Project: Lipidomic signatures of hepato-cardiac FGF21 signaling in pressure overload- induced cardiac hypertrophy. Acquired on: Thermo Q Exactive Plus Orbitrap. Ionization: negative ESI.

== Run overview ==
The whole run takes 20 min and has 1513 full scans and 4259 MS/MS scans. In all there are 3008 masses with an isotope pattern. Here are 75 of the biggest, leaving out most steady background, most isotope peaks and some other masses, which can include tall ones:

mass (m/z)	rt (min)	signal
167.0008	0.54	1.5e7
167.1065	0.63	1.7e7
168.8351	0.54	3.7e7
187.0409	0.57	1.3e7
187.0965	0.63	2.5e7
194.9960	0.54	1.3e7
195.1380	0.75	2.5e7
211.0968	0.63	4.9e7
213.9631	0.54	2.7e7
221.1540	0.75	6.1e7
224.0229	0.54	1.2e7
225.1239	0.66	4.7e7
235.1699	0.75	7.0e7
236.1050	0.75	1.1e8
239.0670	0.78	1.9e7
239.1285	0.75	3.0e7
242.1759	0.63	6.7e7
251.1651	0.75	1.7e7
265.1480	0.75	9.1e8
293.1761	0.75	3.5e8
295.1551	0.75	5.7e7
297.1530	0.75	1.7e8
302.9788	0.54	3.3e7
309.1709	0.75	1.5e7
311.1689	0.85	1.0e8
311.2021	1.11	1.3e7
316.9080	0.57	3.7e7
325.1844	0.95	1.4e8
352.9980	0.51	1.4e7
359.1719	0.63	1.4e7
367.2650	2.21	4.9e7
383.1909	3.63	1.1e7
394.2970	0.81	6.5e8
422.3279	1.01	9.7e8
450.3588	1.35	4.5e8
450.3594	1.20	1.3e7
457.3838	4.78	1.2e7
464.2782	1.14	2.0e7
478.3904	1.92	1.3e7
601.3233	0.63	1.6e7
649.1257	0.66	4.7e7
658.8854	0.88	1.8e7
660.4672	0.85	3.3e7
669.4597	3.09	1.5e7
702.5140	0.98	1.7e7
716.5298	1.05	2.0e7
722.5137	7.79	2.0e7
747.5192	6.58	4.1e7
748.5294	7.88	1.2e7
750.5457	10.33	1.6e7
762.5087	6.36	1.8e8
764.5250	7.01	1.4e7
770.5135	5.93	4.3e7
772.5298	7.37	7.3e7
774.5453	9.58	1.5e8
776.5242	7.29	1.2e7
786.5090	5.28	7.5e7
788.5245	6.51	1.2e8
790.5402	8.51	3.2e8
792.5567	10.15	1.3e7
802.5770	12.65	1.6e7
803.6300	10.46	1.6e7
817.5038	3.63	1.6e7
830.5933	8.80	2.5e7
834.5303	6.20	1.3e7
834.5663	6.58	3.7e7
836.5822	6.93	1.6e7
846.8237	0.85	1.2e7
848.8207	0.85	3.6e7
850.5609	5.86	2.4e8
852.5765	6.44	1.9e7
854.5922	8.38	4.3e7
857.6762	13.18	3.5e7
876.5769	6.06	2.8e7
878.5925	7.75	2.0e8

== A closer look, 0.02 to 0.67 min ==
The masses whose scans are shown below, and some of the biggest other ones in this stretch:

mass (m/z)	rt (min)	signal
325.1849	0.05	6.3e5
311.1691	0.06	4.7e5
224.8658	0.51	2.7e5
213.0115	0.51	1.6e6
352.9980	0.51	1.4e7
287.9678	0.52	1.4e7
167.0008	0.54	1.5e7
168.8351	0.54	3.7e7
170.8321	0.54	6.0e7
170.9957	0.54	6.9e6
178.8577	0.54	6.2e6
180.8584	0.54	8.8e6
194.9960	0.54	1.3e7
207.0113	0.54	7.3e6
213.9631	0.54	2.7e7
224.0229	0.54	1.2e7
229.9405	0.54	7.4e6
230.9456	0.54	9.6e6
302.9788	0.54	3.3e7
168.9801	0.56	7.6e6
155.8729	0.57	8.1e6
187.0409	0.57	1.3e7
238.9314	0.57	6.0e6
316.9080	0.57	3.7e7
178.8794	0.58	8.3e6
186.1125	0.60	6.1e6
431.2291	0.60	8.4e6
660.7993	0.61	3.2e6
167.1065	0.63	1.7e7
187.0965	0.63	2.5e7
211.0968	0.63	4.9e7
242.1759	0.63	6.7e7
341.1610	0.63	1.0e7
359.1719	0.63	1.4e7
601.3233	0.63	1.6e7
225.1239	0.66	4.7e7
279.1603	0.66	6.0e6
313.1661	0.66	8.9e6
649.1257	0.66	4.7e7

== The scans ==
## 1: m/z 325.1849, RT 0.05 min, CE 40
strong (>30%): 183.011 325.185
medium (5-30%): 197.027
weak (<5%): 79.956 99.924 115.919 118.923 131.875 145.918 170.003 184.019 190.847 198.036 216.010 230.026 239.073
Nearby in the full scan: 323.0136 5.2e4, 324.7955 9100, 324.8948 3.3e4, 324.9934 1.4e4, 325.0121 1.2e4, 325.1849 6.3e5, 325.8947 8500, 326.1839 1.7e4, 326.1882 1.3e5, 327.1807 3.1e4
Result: C18H29O3S-; most likely C18H30O3S as [M-H]-. No structure assigned. Likely class: Benzene and substituted derivatives.
Structure candidates for C18H30O3S [M-H]-, most likely first:
4-dodecan-3-ylbenzenesulfonic acid, CCCCCCCCCC(CC)c1ccc(S(=O)(=O)O)cc1 (14%)
4-dodecan-6-ylbenzenesulfonic acid, CCCCCCC(CCCCC)c1ccc(S(=O)(=O)O)cc1 (7%)
3-dodecan-3-ylbenzenesulfonic acid, CCCCCCCCCC(CC)c1cccc(S(=O)(=O)O)c1 (5%)
4-dodecan-2-ylbenzenesulfonic acid, CCCCCCCCCCC(C)c1ccc(S(=O)(=O)O)cc1 (5%)
not listed (69%)

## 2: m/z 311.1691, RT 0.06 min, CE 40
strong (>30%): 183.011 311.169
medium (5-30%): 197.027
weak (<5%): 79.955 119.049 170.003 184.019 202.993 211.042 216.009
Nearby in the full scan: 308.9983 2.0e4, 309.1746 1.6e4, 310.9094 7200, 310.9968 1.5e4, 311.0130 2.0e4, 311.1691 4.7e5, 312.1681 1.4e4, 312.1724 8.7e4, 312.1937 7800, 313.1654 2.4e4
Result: C17H27O3S-; most likely C17H28O3S as [M-H]-. No structure assigned. Likely class: Benzene and substituted derivatives.
Structure candidates for C17H28O3S [M-H]-, most likely first:
4-undecan-3-ylbenzenesulfonic acid, CCCCCCCCC(CC)c1ccc(S(=O)(=O)O)cc1 (13%)
4-undecan-6-ylbenzenesulfonic acid, CCCCCC(CCCCC)c1ccc(S(=O)(=O)O)cc1 (11%)
C11-LAS, CCCCCCC(CCCC)c1ccc(S(=O)(=O)O)cc1 (7%)
4-undecan-2-ylbenzenesulfonic acid, CCCCCCCCCC(C)c1ccc(S(=O)(=O)O)cc1 (7%)
not listed (62%)

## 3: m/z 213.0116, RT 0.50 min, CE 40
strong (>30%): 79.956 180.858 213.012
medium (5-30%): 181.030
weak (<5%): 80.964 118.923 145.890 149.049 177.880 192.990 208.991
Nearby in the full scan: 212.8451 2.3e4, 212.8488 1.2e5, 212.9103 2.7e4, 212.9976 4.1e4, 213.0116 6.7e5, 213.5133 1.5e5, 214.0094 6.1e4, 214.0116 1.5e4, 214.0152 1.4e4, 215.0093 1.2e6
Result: Reads as inorganic or metal-containing ion.

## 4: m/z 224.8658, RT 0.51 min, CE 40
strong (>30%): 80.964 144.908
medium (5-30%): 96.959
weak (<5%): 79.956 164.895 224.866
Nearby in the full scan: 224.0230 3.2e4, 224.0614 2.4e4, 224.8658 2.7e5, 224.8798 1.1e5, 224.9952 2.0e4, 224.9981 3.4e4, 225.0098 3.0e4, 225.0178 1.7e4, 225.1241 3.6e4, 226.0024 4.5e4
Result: Reads as inorganic or metal-containing ion. The spectrum may be mixed.

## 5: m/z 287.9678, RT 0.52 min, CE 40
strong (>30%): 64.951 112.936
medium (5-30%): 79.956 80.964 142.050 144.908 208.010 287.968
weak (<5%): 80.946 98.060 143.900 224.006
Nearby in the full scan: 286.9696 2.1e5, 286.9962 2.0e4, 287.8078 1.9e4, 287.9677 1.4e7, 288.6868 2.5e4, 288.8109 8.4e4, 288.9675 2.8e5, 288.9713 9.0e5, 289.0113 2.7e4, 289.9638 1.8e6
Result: Reads as inorganic or metal-containing ion.

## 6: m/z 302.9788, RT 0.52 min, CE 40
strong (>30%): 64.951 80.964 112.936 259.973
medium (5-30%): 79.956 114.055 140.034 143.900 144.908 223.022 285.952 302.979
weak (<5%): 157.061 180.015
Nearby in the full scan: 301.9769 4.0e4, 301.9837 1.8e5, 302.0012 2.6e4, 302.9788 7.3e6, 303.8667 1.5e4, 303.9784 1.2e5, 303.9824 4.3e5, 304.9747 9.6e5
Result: Reads as inorganic or metal-containing ion.

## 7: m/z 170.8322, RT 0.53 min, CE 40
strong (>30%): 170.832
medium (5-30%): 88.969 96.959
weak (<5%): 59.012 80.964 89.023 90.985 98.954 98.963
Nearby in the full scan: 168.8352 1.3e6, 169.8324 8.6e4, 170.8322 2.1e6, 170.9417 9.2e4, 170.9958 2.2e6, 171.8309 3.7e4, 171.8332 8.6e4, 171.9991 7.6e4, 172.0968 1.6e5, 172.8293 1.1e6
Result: Reads as inorganic or metal-containing ion. The spectrum may be mixed.

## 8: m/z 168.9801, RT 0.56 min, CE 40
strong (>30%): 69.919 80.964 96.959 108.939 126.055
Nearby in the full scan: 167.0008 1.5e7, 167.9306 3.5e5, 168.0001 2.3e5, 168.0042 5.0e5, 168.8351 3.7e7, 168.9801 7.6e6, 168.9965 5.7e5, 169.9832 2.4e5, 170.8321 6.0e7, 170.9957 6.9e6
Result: Reads as inorganic or metal-containing ion. The spectrum may be mixed.

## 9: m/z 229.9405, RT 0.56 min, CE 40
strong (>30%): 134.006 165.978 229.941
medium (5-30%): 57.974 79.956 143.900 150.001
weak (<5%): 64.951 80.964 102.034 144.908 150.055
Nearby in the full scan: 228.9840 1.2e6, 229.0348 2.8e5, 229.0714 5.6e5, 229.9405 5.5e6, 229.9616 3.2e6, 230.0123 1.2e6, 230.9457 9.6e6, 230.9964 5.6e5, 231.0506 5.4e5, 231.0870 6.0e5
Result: Reads as inorganic or metal-containing ion.

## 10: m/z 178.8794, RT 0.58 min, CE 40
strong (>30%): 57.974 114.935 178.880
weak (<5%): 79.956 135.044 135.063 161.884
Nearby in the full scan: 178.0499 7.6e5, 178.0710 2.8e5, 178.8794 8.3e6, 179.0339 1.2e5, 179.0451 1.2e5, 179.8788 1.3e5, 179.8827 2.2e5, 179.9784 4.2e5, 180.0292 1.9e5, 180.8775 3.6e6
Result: Reads as inorganic or metal-containing ion.

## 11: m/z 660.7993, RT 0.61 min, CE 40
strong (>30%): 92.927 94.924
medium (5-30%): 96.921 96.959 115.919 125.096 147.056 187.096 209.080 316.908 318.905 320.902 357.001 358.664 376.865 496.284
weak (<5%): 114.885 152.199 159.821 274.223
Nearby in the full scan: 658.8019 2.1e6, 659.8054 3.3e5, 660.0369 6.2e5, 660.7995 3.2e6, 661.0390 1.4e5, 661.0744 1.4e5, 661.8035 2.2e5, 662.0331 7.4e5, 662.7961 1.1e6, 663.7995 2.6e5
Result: Reads as inorganic or metal-containing ion.

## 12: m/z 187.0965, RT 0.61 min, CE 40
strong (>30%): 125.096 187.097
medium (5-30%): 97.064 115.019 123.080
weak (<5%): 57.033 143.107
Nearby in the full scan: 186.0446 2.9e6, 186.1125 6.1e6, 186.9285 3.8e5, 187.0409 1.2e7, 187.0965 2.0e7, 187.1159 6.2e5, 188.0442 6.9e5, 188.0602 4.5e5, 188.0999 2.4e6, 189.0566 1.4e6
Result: Reads as inorganic or metal-containing ion. This scan alone may not settle the call.

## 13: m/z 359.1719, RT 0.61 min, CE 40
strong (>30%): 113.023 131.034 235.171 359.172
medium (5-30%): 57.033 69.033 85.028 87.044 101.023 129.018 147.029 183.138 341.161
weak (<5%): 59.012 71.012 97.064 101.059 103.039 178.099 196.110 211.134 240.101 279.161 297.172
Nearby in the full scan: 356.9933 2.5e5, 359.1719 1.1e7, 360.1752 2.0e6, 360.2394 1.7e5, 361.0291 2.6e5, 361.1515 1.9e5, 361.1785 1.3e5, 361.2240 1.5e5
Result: Losses from the precursor: H2O to 341.161, C6H8O6 to 183.138. Best ion formula, uncertain: C17H27O8-. Another ion of the same compound would help confirm this.

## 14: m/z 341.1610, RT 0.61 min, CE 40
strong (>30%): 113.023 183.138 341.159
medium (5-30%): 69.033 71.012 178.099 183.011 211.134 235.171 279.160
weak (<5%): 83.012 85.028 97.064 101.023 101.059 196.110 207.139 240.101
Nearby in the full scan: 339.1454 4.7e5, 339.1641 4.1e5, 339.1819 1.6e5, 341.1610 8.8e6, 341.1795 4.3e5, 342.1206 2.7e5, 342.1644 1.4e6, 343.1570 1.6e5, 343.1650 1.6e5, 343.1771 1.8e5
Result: Elutes with scan 13, whose fragments include this mass, so it may be a piece broken off in the ion source. Without that clue: C17H25O7-; most likely C17H26O7 as [M-H]-. No structure assigned.

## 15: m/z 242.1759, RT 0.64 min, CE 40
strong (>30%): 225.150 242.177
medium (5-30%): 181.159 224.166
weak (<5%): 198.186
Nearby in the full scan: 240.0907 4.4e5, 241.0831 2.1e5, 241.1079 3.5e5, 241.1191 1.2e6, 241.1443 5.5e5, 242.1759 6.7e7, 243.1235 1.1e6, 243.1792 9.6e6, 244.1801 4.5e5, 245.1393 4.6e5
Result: C13H24NO3-; most likely C13H25NO3 as [M-H]-. No structure assigned. Likely class: Fatty Acyls.
Structure candidates for C13H25NO3 [M-H]-, most likely first:
13-amino-13-oxotridecanoic acid, NC(=O)CCCCCCCCCCCC(=O)O (in silico) (17%)
not listed (83%)

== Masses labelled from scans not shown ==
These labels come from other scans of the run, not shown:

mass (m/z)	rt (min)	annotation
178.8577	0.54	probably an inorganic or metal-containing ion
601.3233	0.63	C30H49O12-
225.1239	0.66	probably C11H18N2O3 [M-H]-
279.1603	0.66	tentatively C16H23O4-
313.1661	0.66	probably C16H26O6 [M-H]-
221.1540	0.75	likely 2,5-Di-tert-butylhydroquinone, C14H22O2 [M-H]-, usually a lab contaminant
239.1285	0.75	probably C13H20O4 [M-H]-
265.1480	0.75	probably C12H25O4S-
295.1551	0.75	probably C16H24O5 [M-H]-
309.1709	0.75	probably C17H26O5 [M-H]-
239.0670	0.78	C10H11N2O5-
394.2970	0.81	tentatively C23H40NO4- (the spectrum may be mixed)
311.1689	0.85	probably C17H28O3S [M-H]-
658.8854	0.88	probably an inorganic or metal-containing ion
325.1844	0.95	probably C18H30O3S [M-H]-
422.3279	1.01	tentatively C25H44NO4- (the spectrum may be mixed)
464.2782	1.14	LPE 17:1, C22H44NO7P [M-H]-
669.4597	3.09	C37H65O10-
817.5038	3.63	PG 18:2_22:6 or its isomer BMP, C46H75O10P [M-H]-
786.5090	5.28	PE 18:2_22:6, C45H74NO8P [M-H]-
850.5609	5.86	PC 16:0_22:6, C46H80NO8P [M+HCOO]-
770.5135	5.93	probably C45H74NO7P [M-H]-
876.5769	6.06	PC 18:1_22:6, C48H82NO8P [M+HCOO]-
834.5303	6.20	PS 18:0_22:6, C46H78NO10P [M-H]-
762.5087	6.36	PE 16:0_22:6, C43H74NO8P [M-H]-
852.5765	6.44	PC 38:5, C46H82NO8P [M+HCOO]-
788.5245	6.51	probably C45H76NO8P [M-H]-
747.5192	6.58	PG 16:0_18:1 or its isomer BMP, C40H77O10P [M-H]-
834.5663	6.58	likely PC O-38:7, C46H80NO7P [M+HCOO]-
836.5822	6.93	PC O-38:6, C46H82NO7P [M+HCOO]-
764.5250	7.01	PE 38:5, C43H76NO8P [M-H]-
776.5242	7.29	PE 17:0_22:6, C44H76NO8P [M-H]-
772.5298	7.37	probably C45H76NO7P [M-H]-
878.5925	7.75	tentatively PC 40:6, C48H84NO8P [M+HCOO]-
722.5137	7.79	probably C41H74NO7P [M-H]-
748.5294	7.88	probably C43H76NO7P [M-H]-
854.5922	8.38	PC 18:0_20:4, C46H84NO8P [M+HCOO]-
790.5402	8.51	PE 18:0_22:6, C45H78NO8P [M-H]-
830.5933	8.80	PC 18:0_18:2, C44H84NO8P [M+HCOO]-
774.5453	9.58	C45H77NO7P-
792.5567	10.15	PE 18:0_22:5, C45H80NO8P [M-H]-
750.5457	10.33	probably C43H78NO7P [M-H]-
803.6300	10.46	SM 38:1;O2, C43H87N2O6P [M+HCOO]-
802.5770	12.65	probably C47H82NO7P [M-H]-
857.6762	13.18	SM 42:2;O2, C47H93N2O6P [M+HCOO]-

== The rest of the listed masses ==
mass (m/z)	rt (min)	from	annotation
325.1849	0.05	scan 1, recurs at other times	probably C18H30O3S [M-H]- (perhaps background, or a peak's tail)
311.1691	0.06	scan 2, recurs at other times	probably C17H28O3S [M-H]- (perhaps background, or a peak's tail)
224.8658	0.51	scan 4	probably an inorganic or metal-containing ion
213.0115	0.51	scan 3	probably an inorganic or metal-containing ion
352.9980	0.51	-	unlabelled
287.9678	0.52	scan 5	probably an inorganic or metal-containing ion
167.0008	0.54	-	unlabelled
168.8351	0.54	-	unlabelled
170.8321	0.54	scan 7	probably an inorganic or metal-containing ion
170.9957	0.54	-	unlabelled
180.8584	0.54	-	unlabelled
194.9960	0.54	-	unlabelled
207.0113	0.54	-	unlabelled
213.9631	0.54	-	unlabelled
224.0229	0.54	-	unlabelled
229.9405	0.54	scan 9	probably an inorganic or metal-containing ion
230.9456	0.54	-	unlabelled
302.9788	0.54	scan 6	probably an inorganic or metal-containing ion
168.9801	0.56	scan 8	probably an inorganic or metal-containing ion
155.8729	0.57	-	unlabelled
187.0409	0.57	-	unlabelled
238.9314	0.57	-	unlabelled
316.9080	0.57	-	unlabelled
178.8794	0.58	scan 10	probably an inorganic or metal-containing ion
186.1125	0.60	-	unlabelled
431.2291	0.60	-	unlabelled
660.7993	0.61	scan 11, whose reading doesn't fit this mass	unlabelled
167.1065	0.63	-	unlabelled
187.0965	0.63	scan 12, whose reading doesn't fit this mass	unlabelled
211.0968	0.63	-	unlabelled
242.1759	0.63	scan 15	probably C13H25NO3 [M-H]-
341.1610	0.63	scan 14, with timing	C17H25O7-, probably an in-source fragment of the molecule that gives 359.1719 (tentatively C17H27O8-)
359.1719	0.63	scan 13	tentatively C17H27O8-
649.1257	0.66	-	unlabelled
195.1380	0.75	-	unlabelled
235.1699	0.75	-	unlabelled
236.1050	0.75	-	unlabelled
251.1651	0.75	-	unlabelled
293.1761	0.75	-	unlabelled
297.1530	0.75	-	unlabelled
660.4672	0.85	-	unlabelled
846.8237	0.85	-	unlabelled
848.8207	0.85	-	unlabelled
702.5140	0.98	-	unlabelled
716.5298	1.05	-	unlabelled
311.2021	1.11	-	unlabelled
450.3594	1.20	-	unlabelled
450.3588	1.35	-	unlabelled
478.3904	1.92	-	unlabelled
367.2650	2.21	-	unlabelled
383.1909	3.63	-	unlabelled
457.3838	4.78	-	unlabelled